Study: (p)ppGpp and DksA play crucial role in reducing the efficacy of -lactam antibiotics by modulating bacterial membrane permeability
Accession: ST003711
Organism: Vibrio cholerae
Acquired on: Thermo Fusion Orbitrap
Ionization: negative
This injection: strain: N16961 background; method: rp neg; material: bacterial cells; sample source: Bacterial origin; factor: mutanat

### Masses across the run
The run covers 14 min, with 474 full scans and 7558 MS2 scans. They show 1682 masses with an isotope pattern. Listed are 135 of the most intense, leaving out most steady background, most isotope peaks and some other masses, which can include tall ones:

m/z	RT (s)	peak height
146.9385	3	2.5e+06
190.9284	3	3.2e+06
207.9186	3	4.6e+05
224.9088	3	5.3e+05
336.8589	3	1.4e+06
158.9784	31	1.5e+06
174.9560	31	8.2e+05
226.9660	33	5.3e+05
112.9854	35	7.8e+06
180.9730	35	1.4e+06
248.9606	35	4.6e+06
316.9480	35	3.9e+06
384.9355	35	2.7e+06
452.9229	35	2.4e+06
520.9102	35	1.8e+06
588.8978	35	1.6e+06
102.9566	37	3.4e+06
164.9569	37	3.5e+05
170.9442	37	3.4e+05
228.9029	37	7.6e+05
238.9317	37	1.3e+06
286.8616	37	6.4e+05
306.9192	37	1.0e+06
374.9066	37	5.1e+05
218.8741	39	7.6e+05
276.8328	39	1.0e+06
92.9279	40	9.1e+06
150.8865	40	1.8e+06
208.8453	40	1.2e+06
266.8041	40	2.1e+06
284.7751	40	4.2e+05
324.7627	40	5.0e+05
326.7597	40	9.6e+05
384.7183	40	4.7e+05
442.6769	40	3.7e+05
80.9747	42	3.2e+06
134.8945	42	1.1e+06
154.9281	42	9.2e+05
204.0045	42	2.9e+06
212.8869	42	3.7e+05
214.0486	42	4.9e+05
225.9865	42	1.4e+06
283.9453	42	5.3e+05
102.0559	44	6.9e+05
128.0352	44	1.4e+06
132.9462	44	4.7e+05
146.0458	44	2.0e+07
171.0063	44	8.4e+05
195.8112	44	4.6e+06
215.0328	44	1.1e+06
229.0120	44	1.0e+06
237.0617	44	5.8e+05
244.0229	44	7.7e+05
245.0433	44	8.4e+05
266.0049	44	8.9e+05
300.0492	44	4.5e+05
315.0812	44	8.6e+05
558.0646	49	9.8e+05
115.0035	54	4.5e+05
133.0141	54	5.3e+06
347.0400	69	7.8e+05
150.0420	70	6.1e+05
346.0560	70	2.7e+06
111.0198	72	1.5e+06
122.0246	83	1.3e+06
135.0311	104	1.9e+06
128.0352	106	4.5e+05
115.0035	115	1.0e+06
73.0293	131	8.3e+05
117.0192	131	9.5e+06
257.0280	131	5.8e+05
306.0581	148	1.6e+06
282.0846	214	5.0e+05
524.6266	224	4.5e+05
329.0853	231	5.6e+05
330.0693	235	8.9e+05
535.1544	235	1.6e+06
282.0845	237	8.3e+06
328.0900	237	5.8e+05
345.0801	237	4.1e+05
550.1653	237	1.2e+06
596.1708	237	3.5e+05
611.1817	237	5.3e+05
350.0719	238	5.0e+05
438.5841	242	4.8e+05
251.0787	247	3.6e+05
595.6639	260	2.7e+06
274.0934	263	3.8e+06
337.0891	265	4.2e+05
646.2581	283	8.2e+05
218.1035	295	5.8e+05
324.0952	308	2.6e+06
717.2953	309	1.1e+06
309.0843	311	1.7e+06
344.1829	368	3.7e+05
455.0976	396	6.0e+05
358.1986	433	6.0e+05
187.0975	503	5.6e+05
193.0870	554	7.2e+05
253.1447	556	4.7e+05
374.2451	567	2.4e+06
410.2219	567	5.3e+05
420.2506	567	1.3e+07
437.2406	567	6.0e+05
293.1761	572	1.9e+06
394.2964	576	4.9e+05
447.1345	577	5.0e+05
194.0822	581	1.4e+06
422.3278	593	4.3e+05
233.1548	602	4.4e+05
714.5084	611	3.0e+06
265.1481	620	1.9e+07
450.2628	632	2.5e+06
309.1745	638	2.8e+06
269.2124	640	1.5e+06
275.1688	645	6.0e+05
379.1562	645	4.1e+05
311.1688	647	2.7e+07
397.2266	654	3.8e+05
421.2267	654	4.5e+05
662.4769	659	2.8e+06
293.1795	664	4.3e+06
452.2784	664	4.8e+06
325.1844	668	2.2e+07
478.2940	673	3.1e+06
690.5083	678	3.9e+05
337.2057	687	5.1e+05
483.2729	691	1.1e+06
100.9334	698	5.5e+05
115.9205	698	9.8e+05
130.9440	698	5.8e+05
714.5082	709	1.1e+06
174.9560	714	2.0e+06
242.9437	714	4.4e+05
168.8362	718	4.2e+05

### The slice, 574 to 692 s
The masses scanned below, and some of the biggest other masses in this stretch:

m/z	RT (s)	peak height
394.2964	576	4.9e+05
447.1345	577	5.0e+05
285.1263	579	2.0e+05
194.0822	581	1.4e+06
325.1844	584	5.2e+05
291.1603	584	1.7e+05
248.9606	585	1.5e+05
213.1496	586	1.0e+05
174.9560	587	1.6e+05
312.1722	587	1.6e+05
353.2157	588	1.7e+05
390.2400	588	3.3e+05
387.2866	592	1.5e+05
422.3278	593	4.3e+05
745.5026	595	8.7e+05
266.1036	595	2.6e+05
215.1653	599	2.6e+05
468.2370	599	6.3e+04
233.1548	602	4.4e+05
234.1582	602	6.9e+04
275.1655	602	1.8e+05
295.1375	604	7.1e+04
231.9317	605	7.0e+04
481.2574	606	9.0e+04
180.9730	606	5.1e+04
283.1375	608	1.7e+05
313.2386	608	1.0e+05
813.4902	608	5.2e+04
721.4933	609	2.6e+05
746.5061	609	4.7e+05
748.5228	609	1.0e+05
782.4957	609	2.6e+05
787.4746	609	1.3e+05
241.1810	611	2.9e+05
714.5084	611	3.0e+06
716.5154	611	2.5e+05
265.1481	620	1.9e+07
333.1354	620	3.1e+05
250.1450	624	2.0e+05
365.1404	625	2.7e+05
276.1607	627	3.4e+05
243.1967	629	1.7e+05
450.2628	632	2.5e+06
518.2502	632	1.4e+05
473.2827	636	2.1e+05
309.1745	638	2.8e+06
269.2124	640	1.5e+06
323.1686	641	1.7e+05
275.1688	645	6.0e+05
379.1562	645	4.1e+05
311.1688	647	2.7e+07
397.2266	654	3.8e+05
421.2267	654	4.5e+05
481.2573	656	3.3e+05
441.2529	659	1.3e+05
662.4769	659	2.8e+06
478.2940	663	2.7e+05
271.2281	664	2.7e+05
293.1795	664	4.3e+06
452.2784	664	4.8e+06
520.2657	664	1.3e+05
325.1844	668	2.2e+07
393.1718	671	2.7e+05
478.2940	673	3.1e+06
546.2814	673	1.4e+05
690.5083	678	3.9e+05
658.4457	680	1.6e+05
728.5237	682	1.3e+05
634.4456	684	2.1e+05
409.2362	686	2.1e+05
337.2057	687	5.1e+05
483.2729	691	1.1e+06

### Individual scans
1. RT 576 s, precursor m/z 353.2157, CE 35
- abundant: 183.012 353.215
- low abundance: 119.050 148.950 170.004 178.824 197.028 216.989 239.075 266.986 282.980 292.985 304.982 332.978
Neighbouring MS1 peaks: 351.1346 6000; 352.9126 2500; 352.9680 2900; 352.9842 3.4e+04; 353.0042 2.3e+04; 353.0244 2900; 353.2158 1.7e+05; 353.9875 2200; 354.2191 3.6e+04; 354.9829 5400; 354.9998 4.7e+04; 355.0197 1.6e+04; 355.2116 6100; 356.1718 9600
Ion C20H33O3S-, likely [M-H]- of C20H34O3S; structure open. (p = 0.93). Likely class: Benzene and substituted derivatives.
Structure candidates for C20H34O3S [M-H]-, most likely first:
4-tetradecan-2-ylbenzenesulfonic acid, CCCCCCCCCCCCC(C)c1ccc(S(=O)(=O)O)cc1: 18%
4-tetradecan-3-ylbenzenesulfonic acid, CCCCCCCCCCCC(CC)c1ccc(S(=O)(=O)O)cc1: 8%
4-tetradecan-6-ylbenzenesulfonic acid, CCCCCCCCC(CCCCC)c1ccc(S(=O)(=O)O)cc1: 8%
4-tetradecan-4-ylbenzenesulfonic acid, CCCCCCCCCCC(CCC)c1ccc(S(=O)(=O)O)cc1: 4%
4-tetradecylbenzenesulfonic acid, CCCCCCCCCCCCCCc1ccc(S(=O)(=O)O)cc1: 4%
other: 58%
Annotated peaks:
183.012 C8H7O3S-
197.028 C9H9O3S-
353.215 C20H33O3S- (precursor)

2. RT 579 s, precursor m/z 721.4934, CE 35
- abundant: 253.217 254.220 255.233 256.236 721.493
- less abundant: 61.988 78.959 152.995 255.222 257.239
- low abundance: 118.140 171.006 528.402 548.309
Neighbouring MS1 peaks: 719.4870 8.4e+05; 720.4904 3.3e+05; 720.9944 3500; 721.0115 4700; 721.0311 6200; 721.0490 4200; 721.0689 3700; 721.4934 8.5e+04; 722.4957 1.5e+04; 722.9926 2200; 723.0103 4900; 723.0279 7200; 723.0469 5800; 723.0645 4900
Ion formula probably C38H72O10P-.

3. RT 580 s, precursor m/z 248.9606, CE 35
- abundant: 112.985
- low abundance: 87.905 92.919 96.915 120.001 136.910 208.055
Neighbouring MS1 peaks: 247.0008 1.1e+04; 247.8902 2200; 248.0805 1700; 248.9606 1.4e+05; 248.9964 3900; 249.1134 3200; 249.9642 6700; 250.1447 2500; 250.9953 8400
Likely inorganic or metal-containing ion. This scan alone may not settle the call. (p = 0.78)

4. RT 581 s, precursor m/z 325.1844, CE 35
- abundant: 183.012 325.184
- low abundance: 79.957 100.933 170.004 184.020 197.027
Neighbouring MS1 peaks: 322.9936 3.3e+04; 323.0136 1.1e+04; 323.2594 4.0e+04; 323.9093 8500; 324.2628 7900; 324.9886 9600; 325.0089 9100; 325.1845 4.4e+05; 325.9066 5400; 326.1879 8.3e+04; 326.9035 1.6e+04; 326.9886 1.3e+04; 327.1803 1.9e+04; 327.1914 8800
Tentatively 4-dodecan-6-ylbenzenesulfonic acid, CCCCCCC(CCCCC)c1ccc(S(=O)(=O)O)cc1 or a related isomer (C18H30O3S, [M-H]-). (p = 0.52). Likely class: Benzene and substituted derivatives.
Annotated peaks:
183.012 C8H7O3S-
184.020 C8H8O3S-•
325.184 C18H29O3S- (precursor)

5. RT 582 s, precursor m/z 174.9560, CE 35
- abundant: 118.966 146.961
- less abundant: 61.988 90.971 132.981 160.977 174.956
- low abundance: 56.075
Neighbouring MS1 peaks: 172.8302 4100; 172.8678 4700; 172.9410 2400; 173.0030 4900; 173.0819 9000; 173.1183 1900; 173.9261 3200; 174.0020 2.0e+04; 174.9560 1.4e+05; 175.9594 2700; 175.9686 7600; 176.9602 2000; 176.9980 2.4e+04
Likely calcium adduct ion: CaC3H3O6-. (p = 0.89)

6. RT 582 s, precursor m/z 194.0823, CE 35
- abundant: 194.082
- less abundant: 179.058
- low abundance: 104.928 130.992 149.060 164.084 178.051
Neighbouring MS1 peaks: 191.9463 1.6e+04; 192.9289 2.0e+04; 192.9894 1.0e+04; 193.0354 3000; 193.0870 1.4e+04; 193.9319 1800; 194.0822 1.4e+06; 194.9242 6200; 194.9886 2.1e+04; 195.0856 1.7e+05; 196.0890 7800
Ion C10H12NO3-, likely [M-H]- of C10H13NO3; structure open. (p = 1.00).
Structure candidates for C10H13NO3 [M-H]-, most likely first:
2-tert-butyl-4-nitrophenol, CC(C)(C)c1cc([N+](=O)[O-])ccc1O: 15%
other: 85%
Annotated peaks:
149.060 C9H9O2- (CH3NO lost)
178.051 C9H8NO3- (CH4 lost)
179.058 C9H9NO3-•
194.082 C10H12NO3- (precursor)

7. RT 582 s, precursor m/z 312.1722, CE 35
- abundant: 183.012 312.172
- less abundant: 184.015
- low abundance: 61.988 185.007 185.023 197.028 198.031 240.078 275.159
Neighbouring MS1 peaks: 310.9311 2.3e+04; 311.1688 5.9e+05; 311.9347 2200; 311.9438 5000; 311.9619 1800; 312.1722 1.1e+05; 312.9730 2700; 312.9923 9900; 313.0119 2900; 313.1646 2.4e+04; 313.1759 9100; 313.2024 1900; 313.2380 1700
Ion formula C17H27O3S-; adduct and structure open. (p = 0.98) Likely class: Benzene and substituted derivatives. What was isolated is the M+1 isotope of that ion.

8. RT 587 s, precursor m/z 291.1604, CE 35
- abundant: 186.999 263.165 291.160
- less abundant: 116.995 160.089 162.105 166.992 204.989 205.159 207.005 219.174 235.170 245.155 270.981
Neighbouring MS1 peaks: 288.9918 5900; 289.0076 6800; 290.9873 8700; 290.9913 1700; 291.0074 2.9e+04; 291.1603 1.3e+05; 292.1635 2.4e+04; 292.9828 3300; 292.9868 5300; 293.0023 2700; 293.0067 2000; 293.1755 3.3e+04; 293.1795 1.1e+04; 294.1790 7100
Ion formula C17H23O4-; adduct and structure open. (p = 0.99).
Annotated peaks:
160.089 C11H12O-•
205.159 C14H21O- (C3H2O3 lost)
219.174 C15H23O- (C2O3 lost)
235.170 C15H23O2- (C2O2 lost)
245.155 C16H21O2- (CH2O2 lost)
263.165 C16H23O3- (CO lost)
291.160 C17H23O4- (precursor)

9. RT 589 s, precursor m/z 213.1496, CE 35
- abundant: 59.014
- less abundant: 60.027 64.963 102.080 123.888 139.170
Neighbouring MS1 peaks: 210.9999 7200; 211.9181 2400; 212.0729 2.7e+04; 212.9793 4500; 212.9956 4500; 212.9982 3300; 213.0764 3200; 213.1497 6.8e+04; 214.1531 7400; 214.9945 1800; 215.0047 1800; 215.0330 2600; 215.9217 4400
Ion formula C12H21O3-; adduct and structure open. (p = 0.93).
Annotated peaks:
59.014 C2H3O2-

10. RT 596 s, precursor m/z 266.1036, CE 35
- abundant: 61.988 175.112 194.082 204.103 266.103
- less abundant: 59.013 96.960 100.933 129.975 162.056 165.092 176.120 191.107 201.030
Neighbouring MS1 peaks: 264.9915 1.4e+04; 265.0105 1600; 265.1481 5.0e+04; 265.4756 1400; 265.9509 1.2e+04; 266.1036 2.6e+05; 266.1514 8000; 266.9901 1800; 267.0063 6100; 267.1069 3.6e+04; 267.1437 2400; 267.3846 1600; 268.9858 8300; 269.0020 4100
Ion formula probably C13H16NO5-. (p = 0.81).
Annotated peaks:
59.013 C2H3O2-
162.056 C9H8NO2-
165.092 C10H13O2-
175.112 C12H15O- (CHNO4 lost)
176.120 C12H16O-•
191.107 C12H15O2- (CHNO3 lost)
194.082 C10H12NO3- (C3H4O2 lost)
204.103 C12H14NO2- (CH2O3 lost)
266.103 C13H16NO5- (precursor)

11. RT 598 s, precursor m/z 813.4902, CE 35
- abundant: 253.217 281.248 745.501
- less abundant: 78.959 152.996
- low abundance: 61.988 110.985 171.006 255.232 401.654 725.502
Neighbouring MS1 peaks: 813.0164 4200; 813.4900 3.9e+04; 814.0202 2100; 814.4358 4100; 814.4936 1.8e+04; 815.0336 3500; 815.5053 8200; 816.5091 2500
Ion formula probably C41H75NaO12P-.
Annotated peaks:
78.959 O3P-
253.217 C16H29O2-
281.248 C18H33O2-
745.501 C40H74O10P- (CHNaO2 lost)

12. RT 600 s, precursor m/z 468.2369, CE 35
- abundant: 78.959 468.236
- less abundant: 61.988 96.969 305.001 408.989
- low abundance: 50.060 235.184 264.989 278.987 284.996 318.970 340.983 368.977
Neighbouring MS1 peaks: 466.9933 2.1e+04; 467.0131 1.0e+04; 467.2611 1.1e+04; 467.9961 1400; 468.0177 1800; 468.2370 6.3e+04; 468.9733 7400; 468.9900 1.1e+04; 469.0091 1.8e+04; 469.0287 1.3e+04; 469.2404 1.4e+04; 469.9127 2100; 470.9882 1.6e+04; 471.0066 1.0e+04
Tentatively the lipid LPE 14:1 (C19H38NO7P, [M+HCOO]-). This ion alone may not settle the call. (p = 0.65).
Annotated peaks:
78.959 O3P-
96.969 H2O4P-
468.236 C20H39NO9P- (precursor)

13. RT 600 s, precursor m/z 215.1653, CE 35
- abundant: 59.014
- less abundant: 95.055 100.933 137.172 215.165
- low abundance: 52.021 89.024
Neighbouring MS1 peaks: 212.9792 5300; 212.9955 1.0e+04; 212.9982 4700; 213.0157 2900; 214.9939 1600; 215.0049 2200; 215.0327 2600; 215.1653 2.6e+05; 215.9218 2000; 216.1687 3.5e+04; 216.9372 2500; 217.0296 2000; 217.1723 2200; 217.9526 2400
Tentatively 3-hydroxylauric acid, CCCCCCCCCC(O)CC(=O)O or a related isomer (C12H24O3, [M-H]-). (p = 0.56).
Annotated peaks:
59.014 C2H3O2-
89.024 C3H5O3-
215.165 C12H23O3- (precursor)

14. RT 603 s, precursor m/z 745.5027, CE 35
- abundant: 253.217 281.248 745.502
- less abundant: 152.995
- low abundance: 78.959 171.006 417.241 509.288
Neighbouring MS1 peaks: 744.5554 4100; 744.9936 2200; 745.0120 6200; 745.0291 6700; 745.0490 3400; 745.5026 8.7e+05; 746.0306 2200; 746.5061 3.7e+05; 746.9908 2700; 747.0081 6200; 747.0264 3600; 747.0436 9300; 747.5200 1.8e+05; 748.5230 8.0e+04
Lipid: PG 16:1_18:1 (C40H75O10P, [M-H]-). Chain lengths come from the fragments; sn-positions and double-bond positions are open.
Annotated peaks:
152.995 C3H6O5P-
253.217 C16H29O2-
281.248 C18H33O2-
745.502 C40H74O10P- (precursor)

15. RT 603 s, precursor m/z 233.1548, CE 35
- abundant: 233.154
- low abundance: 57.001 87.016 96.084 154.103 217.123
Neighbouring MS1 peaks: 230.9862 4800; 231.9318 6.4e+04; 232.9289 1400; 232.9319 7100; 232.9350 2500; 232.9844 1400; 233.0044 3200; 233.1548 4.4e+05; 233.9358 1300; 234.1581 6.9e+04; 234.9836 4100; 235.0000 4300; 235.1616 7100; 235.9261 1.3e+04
Ion formula C15H21O2-; adduct and structure open.

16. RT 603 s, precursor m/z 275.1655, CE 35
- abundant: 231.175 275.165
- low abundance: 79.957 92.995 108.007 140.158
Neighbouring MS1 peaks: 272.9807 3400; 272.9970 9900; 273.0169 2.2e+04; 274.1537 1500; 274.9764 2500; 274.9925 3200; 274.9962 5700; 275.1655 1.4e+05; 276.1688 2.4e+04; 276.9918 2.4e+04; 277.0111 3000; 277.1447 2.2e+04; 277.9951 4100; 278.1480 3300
Ion C17H23O3-, likely [M-H]- of C17H24O3; structure open. (p = 0.90).
Structure candidates for C17H24O3 [M-H]-, most likely first:
3,5-Di-tert-butyl-4-hydroxycinnamic acid, (E)-, CC(C)(C)c1cc(C=CC(=O)O)cc(C(C)(C)C)c1O: 13%
other: 87%
Annotated peaks:
231.175 C16H23O- (CO2 lost)
275.165 C17H23O3- (precursor)

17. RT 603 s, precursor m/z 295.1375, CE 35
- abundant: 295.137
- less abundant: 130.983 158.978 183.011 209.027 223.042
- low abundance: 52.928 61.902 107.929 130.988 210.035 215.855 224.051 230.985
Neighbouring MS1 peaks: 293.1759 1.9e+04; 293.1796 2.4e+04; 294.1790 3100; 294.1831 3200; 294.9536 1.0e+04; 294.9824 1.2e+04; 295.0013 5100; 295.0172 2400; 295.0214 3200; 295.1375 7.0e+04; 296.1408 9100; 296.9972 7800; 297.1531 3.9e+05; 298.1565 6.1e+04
Ion C16H23O3S-, likely [M-H]- of C16H24O3S; structure open.

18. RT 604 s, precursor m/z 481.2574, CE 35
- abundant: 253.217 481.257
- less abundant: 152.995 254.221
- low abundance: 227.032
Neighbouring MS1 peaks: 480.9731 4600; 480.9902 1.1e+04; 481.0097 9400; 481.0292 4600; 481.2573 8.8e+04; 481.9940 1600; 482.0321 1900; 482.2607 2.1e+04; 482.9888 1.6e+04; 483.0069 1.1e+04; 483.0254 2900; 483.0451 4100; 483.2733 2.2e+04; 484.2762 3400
Fragments are those of a lysophosphatidylglycerol. Mass fits LPG 16:1, C22H43O9P, as [M-H]-.
Annotated peaks:
152.995 C3H6O5P-
253.217 C16H29O2-
481.257 C22H42O9P- (precursor)

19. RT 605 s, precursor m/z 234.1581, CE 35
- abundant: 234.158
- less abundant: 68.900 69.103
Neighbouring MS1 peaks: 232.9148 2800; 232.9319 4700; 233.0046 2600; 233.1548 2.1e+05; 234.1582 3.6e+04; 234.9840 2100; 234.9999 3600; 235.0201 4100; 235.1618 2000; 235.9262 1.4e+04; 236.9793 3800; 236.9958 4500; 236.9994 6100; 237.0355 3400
Ion formula C15H21O2-; adduct and structure open. What was isolated is the M+1 isotope of that ion.

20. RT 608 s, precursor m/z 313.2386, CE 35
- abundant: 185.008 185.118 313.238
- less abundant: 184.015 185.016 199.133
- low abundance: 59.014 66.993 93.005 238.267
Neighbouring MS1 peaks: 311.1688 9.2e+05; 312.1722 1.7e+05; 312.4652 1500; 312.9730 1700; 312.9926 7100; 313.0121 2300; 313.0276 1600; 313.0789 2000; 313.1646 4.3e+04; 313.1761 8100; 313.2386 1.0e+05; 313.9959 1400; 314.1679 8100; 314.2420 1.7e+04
Ion C18H33O4-, likely [M-H]- of C18H34O4; structure open.

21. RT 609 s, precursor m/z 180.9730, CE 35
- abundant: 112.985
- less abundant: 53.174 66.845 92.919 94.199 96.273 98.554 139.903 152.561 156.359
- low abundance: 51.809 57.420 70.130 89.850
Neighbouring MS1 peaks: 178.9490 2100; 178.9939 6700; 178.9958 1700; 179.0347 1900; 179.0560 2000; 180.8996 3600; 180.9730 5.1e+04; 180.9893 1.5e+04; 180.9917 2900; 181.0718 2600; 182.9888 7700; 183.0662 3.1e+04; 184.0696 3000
Likely inorganic or metal-containing ion. This scan alone may not settle the call. (p = 0.78)

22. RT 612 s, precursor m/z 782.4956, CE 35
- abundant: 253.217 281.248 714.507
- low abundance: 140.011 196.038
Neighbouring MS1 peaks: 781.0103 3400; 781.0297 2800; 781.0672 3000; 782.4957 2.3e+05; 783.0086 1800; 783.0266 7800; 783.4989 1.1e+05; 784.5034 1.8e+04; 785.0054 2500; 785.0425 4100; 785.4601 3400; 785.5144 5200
Likely the lipid PE 34:2 (C39H74NO8P, [M-H+HCOONa]-). This ion alone may not settle the call. (p = 0.90).
Annotated peaks:
253.217 C16H29O2-
281.248 C18H33O2-
714.507 C39H73NO8P- (CHNaO2 lost)

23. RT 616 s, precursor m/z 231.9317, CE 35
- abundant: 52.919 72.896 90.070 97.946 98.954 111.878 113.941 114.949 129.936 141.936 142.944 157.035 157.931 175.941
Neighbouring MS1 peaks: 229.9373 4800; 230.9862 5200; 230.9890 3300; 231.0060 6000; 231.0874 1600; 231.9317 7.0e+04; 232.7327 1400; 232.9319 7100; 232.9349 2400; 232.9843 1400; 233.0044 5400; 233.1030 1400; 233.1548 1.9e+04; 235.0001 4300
Likely inorganic or metal-containing ion. (p = 0.80)

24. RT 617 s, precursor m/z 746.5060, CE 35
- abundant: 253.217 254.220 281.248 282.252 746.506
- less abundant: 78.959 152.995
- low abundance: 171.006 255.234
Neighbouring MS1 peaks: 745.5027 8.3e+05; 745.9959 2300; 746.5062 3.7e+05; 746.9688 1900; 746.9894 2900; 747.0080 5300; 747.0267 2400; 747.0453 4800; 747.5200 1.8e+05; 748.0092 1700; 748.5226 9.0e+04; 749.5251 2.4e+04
Ion formula probably C40H74O10P-.

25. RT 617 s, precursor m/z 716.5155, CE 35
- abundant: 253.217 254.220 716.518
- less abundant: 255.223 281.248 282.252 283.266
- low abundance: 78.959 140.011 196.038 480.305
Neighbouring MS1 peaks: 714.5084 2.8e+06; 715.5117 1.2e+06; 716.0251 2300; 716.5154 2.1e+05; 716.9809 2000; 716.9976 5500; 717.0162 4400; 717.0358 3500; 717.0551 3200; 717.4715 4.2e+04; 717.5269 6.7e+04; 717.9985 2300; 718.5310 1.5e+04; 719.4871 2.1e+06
Likely the lipid PE 34:2 (C39H74NO8P, [M-H]-). What was isolated is the M+2 isotope of that ion. (p = 0.82)

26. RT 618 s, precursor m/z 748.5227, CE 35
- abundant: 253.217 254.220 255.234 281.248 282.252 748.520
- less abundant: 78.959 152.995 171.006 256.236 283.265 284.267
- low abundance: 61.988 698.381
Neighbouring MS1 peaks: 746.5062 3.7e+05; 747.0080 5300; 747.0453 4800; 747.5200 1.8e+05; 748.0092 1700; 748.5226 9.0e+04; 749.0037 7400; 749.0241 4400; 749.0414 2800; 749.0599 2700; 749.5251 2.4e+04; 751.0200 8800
Ion formula probably C40H76O10P-.

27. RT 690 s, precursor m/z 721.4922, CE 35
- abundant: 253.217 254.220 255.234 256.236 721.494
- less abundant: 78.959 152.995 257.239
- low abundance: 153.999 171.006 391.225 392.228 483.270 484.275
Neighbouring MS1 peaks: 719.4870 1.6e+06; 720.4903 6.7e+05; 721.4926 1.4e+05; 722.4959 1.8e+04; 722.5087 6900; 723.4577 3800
Ion formula probably C38H72O10P-. What was isolated is the M+2 isotope of that ion.

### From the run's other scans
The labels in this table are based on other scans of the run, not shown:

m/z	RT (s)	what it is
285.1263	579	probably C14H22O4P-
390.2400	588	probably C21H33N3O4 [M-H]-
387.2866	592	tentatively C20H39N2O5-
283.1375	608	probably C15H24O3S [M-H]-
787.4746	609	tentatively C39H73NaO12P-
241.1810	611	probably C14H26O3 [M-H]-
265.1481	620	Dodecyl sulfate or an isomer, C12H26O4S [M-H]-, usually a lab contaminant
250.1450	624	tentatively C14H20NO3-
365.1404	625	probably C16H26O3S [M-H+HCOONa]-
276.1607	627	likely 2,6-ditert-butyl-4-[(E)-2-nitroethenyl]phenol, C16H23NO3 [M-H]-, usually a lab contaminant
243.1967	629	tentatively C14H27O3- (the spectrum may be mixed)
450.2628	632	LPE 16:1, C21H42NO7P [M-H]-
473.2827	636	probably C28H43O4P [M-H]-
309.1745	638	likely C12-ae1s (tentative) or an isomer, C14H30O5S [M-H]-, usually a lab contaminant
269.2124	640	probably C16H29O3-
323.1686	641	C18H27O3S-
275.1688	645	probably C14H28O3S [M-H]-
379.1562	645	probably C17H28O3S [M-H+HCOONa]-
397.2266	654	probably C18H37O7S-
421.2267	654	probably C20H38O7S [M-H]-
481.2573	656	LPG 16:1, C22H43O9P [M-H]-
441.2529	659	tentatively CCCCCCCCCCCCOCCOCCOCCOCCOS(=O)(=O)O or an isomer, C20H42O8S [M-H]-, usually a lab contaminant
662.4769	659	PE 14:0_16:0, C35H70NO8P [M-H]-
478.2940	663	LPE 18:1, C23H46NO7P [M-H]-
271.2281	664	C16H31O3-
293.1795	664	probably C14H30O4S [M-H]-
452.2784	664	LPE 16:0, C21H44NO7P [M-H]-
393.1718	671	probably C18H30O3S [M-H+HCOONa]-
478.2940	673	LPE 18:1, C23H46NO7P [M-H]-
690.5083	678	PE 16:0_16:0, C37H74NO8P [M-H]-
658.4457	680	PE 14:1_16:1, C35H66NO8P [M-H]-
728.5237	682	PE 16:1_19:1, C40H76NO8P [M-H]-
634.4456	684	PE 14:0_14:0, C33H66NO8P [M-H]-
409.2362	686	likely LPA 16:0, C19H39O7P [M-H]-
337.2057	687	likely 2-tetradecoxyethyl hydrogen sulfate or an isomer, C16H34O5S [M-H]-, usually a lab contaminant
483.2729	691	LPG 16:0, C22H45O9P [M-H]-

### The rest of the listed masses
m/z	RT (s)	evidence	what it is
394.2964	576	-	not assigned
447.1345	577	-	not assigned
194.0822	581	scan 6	probably C10H13NO3 [M-H]-
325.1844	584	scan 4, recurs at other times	tentatively 4-dodecan-6-ylbenzenesulfonic acid or an isomer, C18H30O3S [M-H]-, usually a lab contaminant (perhaps background, or a peak's tail)
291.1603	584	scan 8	C17H23O4-
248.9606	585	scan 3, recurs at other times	probably an inorganic or metal-containing ion (perhaps background, or a peak's tail)
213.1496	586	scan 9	C12H21O3-
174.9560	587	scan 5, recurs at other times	probably a calcium adduct ion (perhaps background, or a peak's tail)
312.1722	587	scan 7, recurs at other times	perhaps an isotope peak of C17H27O3S- (perhaps background, or a peak's tail)
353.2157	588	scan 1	probably C20H34O3S [M-H]-
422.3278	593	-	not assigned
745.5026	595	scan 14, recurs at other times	PG 16:1_18:1 or its isomer BMP, C40H75O10P [M-H]- (perhaps background, or a peak's tail)
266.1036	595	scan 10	tentatively C13H16NO5-
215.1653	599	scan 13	tentatively 3-hydroxylauric acid or an isomer, C12H24O3 [M-H]-
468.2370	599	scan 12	tentatively LPE 14:1, C19H38NO7P [M+HCOO]-
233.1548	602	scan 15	probably C15H21O2-
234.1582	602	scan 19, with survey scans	probably an isotope peak of 233.1548
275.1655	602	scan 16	probably C17H24O3 [M-H]-
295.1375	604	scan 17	probably C16H24O3S [M-H]-
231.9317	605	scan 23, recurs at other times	probably an inorganic or metal-containing ion (perhaps background, or a peak's tail)
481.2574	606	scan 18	LPG 16:1, C22H43O9P [M-H]-
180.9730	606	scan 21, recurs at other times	probably an inorganic or metal-containing ion (perhaps background, or a peak's tail)
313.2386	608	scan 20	probably C18H34O4 [M-H]-
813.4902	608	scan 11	tentatively C41H75NaO12P-
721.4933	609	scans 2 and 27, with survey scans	probably an isotope peak of 720.4904
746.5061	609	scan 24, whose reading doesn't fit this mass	not assigned
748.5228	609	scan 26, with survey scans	probably an isotope peak of 746.5061
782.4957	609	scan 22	likely PE 34:2, C39H74NO8P [M-H+HCOONa]-
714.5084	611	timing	probably [M-H]- of the molecule that gives 782.4957 (likely PE 34:2)
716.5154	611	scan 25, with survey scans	probably an isotope peak of 714.5084
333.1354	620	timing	probably [M-H+HCOONa]- of the molecule that gives 265.1481 (Dodecyl sulfate or an isomer), usually a lab contaminant
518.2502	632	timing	probably [M-H+HCOONa]- of the molecule that gives 450.2628 (LPE 16:1)
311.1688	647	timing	probably [M-H]- of the molecule that gives 379.1562 (C17H28O3S)
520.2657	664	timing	probably [M-H+HCOONa]- of the molecule that gives 452.2784 (LPE 16:0)
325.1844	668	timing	probably [M-H]- of the molecule that gives 393.1718 (C18H30O3S)
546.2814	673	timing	probably [M-H+HCOONa]- of the molecule that gives 478.2940 (LPE 18:1)

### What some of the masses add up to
- At 609 s, 2 masses probably come from one molecule, likely PE 34:2 (C39H74NO8P): 782.4957 [M-H+HCOONa]- and 714.5084 [M-H]-.
- At 620 s, 2 masses probably come from one molecule, Dodecyl sulfate or an isomer (C12H26O4S), usually a lab contaminant: 265.1481 [M-H]- and 333.1354 [M-H+HCOONa]-.
- At 632 s, 2 masses probably come from one molecule, LPE 16:1 (C21H42NO7P): 450.2628 [M-H]- and 518.2502 [M-H+HCOONa]-.
- At 645 s, 2 masses probably come from one molecule, C17H28O3S: 379.1562 [M-H+HCOONa]- and 311.1688 [M-H]-.
- At 664 s, 2 masses probably come from one molecule, LPE 16:0 (C21H44NO7P): 452.2784 [M-H]- and 520.2657 [M-H+HCOONa]-.
- At 671 s, 2 masses probably come from one molecule, C18H30O3S: 393.1718 [M-H+HCOONa]- and 325.1844 [M-H]-.
- At 673 s, 2 masses probably come from one molecule, LPE 18:1 (C23H46NO7P): 478.2940 [M-H]- and 546.2814 [M-H+HCOONa]-.